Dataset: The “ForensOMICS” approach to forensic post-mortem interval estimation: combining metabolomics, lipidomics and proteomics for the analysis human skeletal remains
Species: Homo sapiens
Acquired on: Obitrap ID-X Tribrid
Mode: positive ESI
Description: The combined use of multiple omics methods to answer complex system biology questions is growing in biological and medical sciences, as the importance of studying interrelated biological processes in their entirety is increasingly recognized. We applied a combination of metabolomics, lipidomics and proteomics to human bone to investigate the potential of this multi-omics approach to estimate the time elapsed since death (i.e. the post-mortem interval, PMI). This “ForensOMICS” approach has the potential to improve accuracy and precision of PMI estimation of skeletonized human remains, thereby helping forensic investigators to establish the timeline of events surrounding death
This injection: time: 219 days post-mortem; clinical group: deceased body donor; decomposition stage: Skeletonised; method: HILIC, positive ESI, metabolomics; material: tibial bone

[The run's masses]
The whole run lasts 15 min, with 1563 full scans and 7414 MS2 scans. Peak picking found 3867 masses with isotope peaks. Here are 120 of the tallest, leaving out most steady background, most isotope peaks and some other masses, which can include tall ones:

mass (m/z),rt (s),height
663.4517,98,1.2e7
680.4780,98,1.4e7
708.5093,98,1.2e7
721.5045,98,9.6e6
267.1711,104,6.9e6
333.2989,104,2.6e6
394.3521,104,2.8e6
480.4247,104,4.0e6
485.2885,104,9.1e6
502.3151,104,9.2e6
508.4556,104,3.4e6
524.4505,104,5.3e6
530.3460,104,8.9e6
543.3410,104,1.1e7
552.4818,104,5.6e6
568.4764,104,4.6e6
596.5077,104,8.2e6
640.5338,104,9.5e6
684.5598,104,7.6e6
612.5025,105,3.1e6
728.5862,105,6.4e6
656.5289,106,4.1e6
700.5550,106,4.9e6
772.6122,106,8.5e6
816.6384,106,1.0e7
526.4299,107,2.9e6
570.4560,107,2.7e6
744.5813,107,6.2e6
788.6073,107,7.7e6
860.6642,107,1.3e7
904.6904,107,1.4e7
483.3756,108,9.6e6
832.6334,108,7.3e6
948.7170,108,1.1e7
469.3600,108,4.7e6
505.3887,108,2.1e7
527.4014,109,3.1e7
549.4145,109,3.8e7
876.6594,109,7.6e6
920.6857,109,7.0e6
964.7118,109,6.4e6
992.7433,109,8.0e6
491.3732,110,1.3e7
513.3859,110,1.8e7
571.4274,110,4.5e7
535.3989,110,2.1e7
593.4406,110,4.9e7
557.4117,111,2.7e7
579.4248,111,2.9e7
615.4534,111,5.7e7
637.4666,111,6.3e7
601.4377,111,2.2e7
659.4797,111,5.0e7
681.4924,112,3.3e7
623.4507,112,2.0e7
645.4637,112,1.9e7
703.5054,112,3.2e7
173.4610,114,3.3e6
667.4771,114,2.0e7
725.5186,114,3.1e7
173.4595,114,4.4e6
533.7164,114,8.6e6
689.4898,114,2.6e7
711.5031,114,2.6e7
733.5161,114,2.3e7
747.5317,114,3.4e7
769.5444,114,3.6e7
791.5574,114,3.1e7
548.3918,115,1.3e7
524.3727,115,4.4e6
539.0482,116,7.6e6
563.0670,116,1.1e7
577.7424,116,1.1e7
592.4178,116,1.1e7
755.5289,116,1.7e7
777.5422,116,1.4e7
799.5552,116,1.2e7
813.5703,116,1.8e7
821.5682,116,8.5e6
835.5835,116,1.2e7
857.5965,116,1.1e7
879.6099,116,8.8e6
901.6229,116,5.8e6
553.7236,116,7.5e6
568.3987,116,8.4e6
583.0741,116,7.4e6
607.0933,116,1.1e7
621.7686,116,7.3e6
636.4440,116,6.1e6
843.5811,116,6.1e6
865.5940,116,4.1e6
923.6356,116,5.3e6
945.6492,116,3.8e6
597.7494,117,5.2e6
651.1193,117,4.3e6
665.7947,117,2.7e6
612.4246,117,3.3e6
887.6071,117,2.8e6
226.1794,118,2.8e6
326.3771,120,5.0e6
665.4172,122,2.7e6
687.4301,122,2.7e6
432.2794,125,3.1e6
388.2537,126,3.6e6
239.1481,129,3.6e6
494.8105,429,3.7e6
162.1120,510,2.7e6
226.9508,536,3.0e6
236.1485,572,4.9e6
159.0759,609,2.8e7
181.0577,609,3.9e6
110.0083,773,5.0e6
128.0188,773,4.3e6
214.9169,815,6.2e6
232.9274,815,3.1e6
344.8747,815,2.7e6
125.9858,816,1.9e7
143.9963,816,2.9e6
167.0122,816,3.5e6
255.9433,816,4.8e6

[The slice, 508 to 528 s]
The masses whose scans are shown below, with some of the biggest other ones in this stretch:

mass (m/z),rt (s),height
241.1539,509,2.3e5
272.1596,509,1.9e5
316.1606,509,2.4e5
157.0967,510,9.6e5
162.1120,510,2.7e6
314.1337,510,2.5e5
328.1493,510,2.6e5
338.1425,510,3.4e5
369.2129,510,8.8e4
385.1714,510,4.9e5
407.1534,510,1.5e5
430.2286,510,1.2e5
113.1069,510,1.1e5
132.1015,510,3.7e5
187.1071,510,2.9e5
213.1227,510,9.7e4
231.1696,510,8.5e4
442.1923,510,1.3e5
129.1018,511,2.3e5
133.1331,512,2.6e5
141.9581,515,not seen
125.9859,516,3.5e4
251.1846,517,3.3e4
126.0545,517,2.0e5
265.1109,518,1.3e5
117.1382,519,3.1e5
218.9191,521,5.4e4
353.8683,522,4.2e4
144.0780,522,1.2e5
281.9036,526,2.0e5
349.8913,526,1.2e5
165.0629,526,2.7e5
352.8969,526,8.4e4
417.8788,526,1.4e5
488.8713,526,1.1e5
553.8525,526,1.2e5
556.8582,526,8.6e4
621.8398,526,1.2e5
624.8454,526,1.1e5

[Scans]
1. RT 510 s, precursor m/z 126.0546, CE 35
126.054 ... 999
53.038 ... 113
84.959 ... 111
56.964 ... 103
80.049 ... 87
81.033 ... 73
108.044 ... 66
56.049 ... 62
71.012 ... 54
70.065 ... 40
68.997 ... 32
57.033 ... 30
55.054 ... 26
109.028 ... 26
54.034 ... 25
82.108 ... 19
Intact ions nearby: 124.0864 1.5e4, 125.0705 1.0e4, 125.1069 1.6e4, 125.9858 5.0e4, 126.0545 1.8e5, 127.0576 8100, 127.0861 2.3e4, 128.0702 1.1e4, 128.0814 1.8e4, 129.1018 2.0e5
Likely formula C6H7NO2 ([M+H]+, ion C6H8NO2+).
Peak formulas, by exact mass: 126.054: C6H8NO2+ (precursor); 109.028: C6H5O2+ (NH3 lost); 108.044: C6H6NO+ (H2O lost); 81.033: C5H5O+ (CH3NO lost); 80.049: C5H6N+ (CH2O2 lost); 71.012: C3H3O2+ (C3H5N lost); 70.065: C4H8N+ (C2O2 lost); 68.997: C3HO2+ (C3H7N lost); 57.033: C3H5O+ (C3H3NO lost); 56.049: C3H6N+ (C3H2O2 lost); 55.054: C4H7+ (C2HNO2 lost); 54.034: C3H4N+ (C3H4O2 lost); 53.038: C4H5+ (C2H3NO2 lost)
Structure candidates for C6H7NO2 [M+H]+, most likely first: 2-methyl-4H-1,4-oxazepin-5-one, CC1=CNC(=O)C=CO1, p=0.05; 5-hydroxy-2-methyl-3H-pyridin-4-one, CC1=NC=C(O)C(=O)C1, p=0.04; 5-hydroxy-6-methyl-3H-pyridin-4-one, CC1=C(O)C(=O)CC=N1, p=0.03; not listed, p=0.88

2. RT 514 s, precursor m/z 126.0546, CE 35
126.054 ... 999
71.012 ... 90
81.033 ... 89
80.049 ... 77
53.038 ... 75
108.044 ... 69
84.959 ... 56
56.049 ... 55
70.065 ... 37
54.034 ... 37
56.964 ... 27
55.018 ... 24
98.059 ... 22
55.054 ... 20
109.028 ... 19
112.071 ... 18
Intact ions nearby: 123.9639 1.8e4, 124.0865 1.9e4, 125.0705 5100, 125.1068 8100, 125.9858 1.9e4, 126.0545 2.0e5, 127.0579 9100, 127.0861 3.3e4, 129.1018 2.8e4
Likely formula C6H7NO2 ([M+H]+, ion C6H8NO2+).
Peak formulas, by exact mass: 126.054: C6H8NO2+ (precursor); 109.028: C6H5O2+ (NH3 lost); 108.044: C6H6NO+ (H2O lost); 98.059: C5H8NO+ (CO lost); 81.033: C5H5O+ (CH3NO lost); 80.049: C5H6N+ (CH2O2 lost); 71.012: C3H3O2+ (C3H5N lost); 70.065: C4H8N+ (C2O2 lost); 56.049: C3H6N+ (C3H2O2 lost); 55.054: C4H7+ (C2HNO2 lost); 55.018: C3H3O+ (C3H5NO lost); 54.034: C3H4N+ (C3H4O2 lost); 53.038: C4H5+ (C2H3NO2 lost)
Structure candidates for C6H7NO2 [M+H]+, most likely first: 2-methyl-4H-1,4-oxazepin-5-one, CC1=CNC(=O)C=CO1, p=0.06; Cc1occc(=O)c1N (in silico), p=0.04; Cc1c(N)occc1=O (in silico), p=0.03; not listed, p=0.87

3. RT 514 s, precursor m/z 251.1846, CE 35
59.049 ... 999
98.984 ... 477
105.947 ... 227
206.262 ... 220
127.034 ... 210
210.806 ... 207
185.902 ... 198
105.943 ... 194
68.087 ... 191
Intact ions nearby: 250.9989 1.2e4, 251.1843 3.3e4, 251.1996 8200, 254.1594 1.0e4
Ion formula probably C12H27O5+. This scan alone may not settle the call. Much of the strong signal is not assigned to this ion.

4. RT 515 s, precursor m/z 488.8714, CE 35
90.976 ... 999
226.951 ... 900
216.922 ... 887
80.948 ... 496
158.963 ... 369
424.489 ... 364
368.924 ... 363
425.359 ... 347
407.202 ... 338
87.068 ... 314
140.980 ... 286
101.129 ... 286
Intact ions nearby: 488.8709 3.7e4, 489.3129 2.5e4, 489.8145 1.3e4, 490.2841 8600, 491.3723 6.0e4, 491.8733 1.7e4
Likely inorganic or metal-containing ion.

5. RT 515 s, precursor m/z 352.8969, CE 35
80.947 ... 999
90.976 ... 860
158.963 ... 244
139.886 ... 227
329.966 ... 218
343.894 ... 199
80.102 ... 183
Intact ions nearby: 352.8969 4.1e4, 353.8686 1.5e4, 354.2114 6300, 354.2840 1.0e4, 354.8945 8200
Likely inorganic or metal-containing ion.

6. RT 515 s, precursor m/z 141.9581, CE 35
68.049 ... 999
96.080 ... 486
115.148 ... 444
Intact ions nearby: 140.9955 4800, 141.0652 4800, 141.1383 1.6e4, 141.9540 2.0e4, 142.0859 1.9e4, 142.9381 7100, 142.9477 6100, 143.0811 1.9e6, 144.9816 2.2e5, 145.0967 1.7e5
Likely inorganic or metal-containing ion. This scan alone may not settle the call.

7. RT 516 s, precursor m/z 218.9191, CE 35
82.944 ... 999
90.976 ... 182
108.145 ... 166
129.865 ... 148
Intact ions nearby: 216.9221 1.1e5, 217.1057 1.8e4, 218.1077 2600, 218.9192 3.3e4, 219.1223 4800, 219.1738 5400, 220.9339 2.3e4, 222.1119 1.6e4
Likely inorganic or metal-containing ion.

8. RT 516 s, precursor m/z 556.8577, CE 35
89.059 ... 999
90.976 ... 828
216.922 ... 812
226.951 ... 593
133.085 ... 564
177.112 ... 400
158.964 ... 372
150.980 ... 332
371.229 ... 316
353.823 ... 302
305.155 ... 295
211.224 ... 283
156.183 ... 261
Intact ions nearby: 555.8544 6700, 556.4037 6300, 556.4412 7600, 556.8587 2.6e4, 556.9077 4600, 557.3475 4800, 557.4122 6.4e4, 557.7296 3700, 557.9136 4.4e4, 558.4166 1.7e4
Likely inorganic or metal-containing ion. The spectrum may be mixed.

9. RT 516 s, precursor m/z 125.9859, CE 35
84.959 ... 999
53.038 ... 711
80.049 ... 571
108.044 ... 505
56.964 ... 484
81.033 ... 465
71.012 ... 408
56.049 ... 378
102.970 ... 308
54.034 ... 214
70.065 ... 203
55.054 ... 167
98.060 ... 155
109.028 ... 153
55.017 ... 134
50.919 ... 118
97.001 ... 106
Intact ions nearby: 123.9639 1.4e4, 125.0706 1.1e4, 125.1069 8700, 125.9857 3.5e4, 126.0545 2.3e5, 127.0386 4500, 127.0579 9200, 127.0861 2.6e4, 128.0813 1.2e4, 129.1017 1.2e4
No formula scored well. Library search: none. The spectrum may be mixed.

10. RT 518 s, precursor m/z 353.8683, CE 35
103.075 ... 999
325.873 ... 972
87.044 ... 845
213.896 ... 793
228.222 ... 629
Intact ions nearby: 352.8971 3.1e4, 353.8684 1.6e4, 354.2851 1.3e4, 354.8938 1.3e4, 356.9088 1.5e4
Ion formula probably C8H8BrCl2KNO3+.

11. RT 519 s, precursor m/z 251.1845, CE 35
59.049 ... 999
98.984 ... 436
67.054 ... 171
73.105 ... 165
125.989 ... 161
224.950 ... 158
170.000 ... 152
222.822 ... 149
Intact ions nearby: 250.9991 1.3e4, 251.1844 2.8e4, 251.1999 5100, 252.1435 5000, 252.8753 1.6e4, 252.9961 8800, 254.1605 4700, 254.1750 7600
Composition C12H27O5+; not identified further. This scan alone may not settle the call. Much of the strong signal is not assigned to this ion.

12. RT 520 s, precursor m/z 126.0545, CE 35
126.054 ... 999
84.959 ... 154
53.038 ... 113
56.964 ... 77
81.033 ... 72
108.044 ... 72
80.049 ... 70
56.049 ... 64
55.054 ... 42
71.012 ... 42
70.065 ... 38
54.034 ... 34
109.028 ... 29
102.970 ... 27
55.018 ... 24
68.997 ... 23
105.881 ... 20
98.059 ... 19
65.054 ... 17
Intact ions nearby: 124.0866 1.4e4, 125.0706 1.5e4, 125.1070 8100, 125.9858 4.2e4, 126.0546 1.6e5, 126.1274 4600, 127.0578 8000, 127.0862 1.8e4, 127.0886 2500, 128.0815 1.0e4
Likely formula C6H7NO2 ([M+H]+, ion C6H8NO2+).
Peak formulas, by exact mass: 126.054: C6H8NO2+ (precursor); 109.028: C6H5O2+ (NH3 lost); 108.044: C6H6NO+ (H2O lost); 98.059: C5H8NO+ (CO lost); 81.033: C5H5O+ (CH3NO lost); 80.049: C5H6N+ (CH2O2 lost); 71.012: C3H3O2+ (C3H5N lost); 70.065: C4H8N+ (C2O2 lost); 68.997: C3HO2+ (C3H7N lost); 56.049: C3H6N+ (C3H2O2 lost); 55.054: C4H7+ (C2HNO2 lost); 55.018: C3H3O+ (C3H5NO lost); 54.034: C3H4N+ (C3H4O2 lost); 53.038: C4H5+ (C2H3NO2 lost)
Structure candidates for C6H7NO2 [M+H]+, most likely first: 7-methyl-4H-1,4-oxazepin-5-one, CC1=CC(=O)NC=CO1, p=0.09; 2-methyl-4H-1,4-oxazepin-5-one, CC1=CNC(=O)C=CO1, p=0.06; Cc1occc(=O)c1N (in silico), p=0.04; 2-methyl-1,4-oxazepin-6-ol, CC1=CN=CC(O)=CO1, p=0.03; Cc1c(N)occc1=O (in silico), p=0.03; not listed, p=0.75

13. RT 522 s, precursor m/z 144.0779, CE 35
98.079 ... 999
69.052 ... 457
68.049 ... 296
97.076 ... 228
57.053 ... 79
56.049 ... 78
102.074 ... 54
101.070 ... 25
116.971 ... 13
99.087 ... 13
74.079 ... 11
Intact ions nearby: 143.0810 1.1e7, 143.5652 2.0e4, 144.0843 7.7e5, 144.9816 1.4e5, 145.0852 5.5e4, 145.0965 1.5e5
No formula scored well. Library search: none. The spectrum may be mixed.

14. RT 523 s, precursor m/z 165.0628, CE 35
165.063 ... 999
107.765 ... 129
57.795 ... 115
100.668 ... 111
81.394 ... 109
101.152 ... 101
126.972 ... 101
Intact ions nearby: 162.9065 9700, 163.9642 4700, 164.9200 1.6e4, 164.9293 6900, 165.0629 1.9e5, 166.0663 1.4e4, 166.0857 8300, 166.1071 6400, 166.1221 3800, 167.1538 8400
Composition C6H10N2NaO2+; not identified further. Another ion of the same compound would help confirm this.

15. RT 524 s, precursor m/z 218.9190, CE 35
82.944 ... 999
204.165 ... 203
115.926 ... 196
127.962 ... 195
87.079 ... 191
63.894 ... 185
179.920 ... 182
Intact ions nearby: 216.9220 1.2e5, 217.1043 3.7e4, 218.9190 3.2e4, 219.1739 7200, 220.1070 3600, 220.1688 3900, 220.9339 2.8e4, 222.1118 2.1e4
Likely inorganic or metal-containing ion.

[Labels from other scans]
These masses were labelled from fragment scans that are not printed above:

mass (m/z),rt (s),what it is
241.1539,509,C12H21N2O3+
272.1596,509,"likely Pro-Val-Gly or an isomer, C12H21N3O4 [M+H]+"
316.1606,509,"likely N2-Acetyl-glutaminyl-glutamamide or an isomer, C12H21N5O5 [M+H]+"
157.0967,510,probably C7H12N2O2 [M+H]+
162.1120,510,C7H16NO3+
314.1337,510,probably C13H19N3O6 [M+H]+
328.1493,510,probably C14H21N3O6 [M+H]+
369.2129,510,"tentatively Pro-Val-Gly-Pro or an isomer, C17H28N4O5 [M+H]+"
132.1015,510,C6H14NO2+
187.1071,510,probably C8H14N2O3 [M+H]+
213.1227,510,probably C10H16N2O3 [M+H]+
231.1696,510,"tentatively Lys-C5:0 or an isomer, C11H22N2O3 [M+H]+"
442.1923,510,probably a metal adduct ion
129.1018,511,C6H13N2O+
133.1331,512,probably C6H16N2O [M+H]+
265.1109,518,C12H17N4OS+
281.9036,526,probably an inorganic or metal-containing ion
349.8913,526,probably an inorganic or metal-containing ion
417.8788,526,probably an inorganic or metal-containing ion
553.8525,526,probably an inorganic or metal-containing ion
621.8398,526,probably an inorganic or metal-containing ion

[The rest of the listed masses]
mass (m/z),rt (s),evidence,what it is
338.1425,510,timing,probably [M+Na]+ of the molecule that gives 316.1606 (likely N2-Acetyl-glutaminyl-glutamamide or an isomer)
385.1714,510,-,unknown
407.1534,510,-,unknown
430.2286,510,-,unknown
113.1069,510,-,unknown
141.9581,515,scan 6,"probably an inorganic or metal-containing ion (not in the survey scan, so doubtful)"
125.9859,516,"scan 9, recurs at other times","unknown (perhaps background, or a peak's tail)"
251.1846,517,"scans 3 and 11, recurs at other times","tentatively C12H27O5+ (the spectrum may be mixed) (perhaps background, or a peak's tail)"
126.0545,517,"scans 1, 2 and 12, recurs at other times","probably C6H7NO2 [M+H]+ (perhaps background, or a peak's tail)"
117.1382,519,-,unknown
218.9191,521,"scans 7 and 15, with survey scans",probably an isotope peak of 216.9220
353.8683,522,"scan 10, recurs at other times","tentatively C8H8BrCl2KNO3+ (perhaps background, or a peak's tail)"
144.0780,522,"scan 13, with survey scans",probably an isotope peak of 143.0810
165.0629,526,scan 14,probably C6H10N2NaO2+
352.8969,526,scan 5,probably an inorganic or metal-containing ion
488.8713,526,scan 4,probably an inorganic or metal-containing ion
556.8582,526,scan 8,probably an inorganic or metal-containing ion
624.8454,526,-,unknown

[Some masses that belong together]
- At 509 s, 2 masses probably come from one molecule, likely N2-Acetyl-glutaminyl-glutamamide or an isomer (C12H21N5O5): 316.1606 [M+H]+ and 338.1425 [M+Na]+.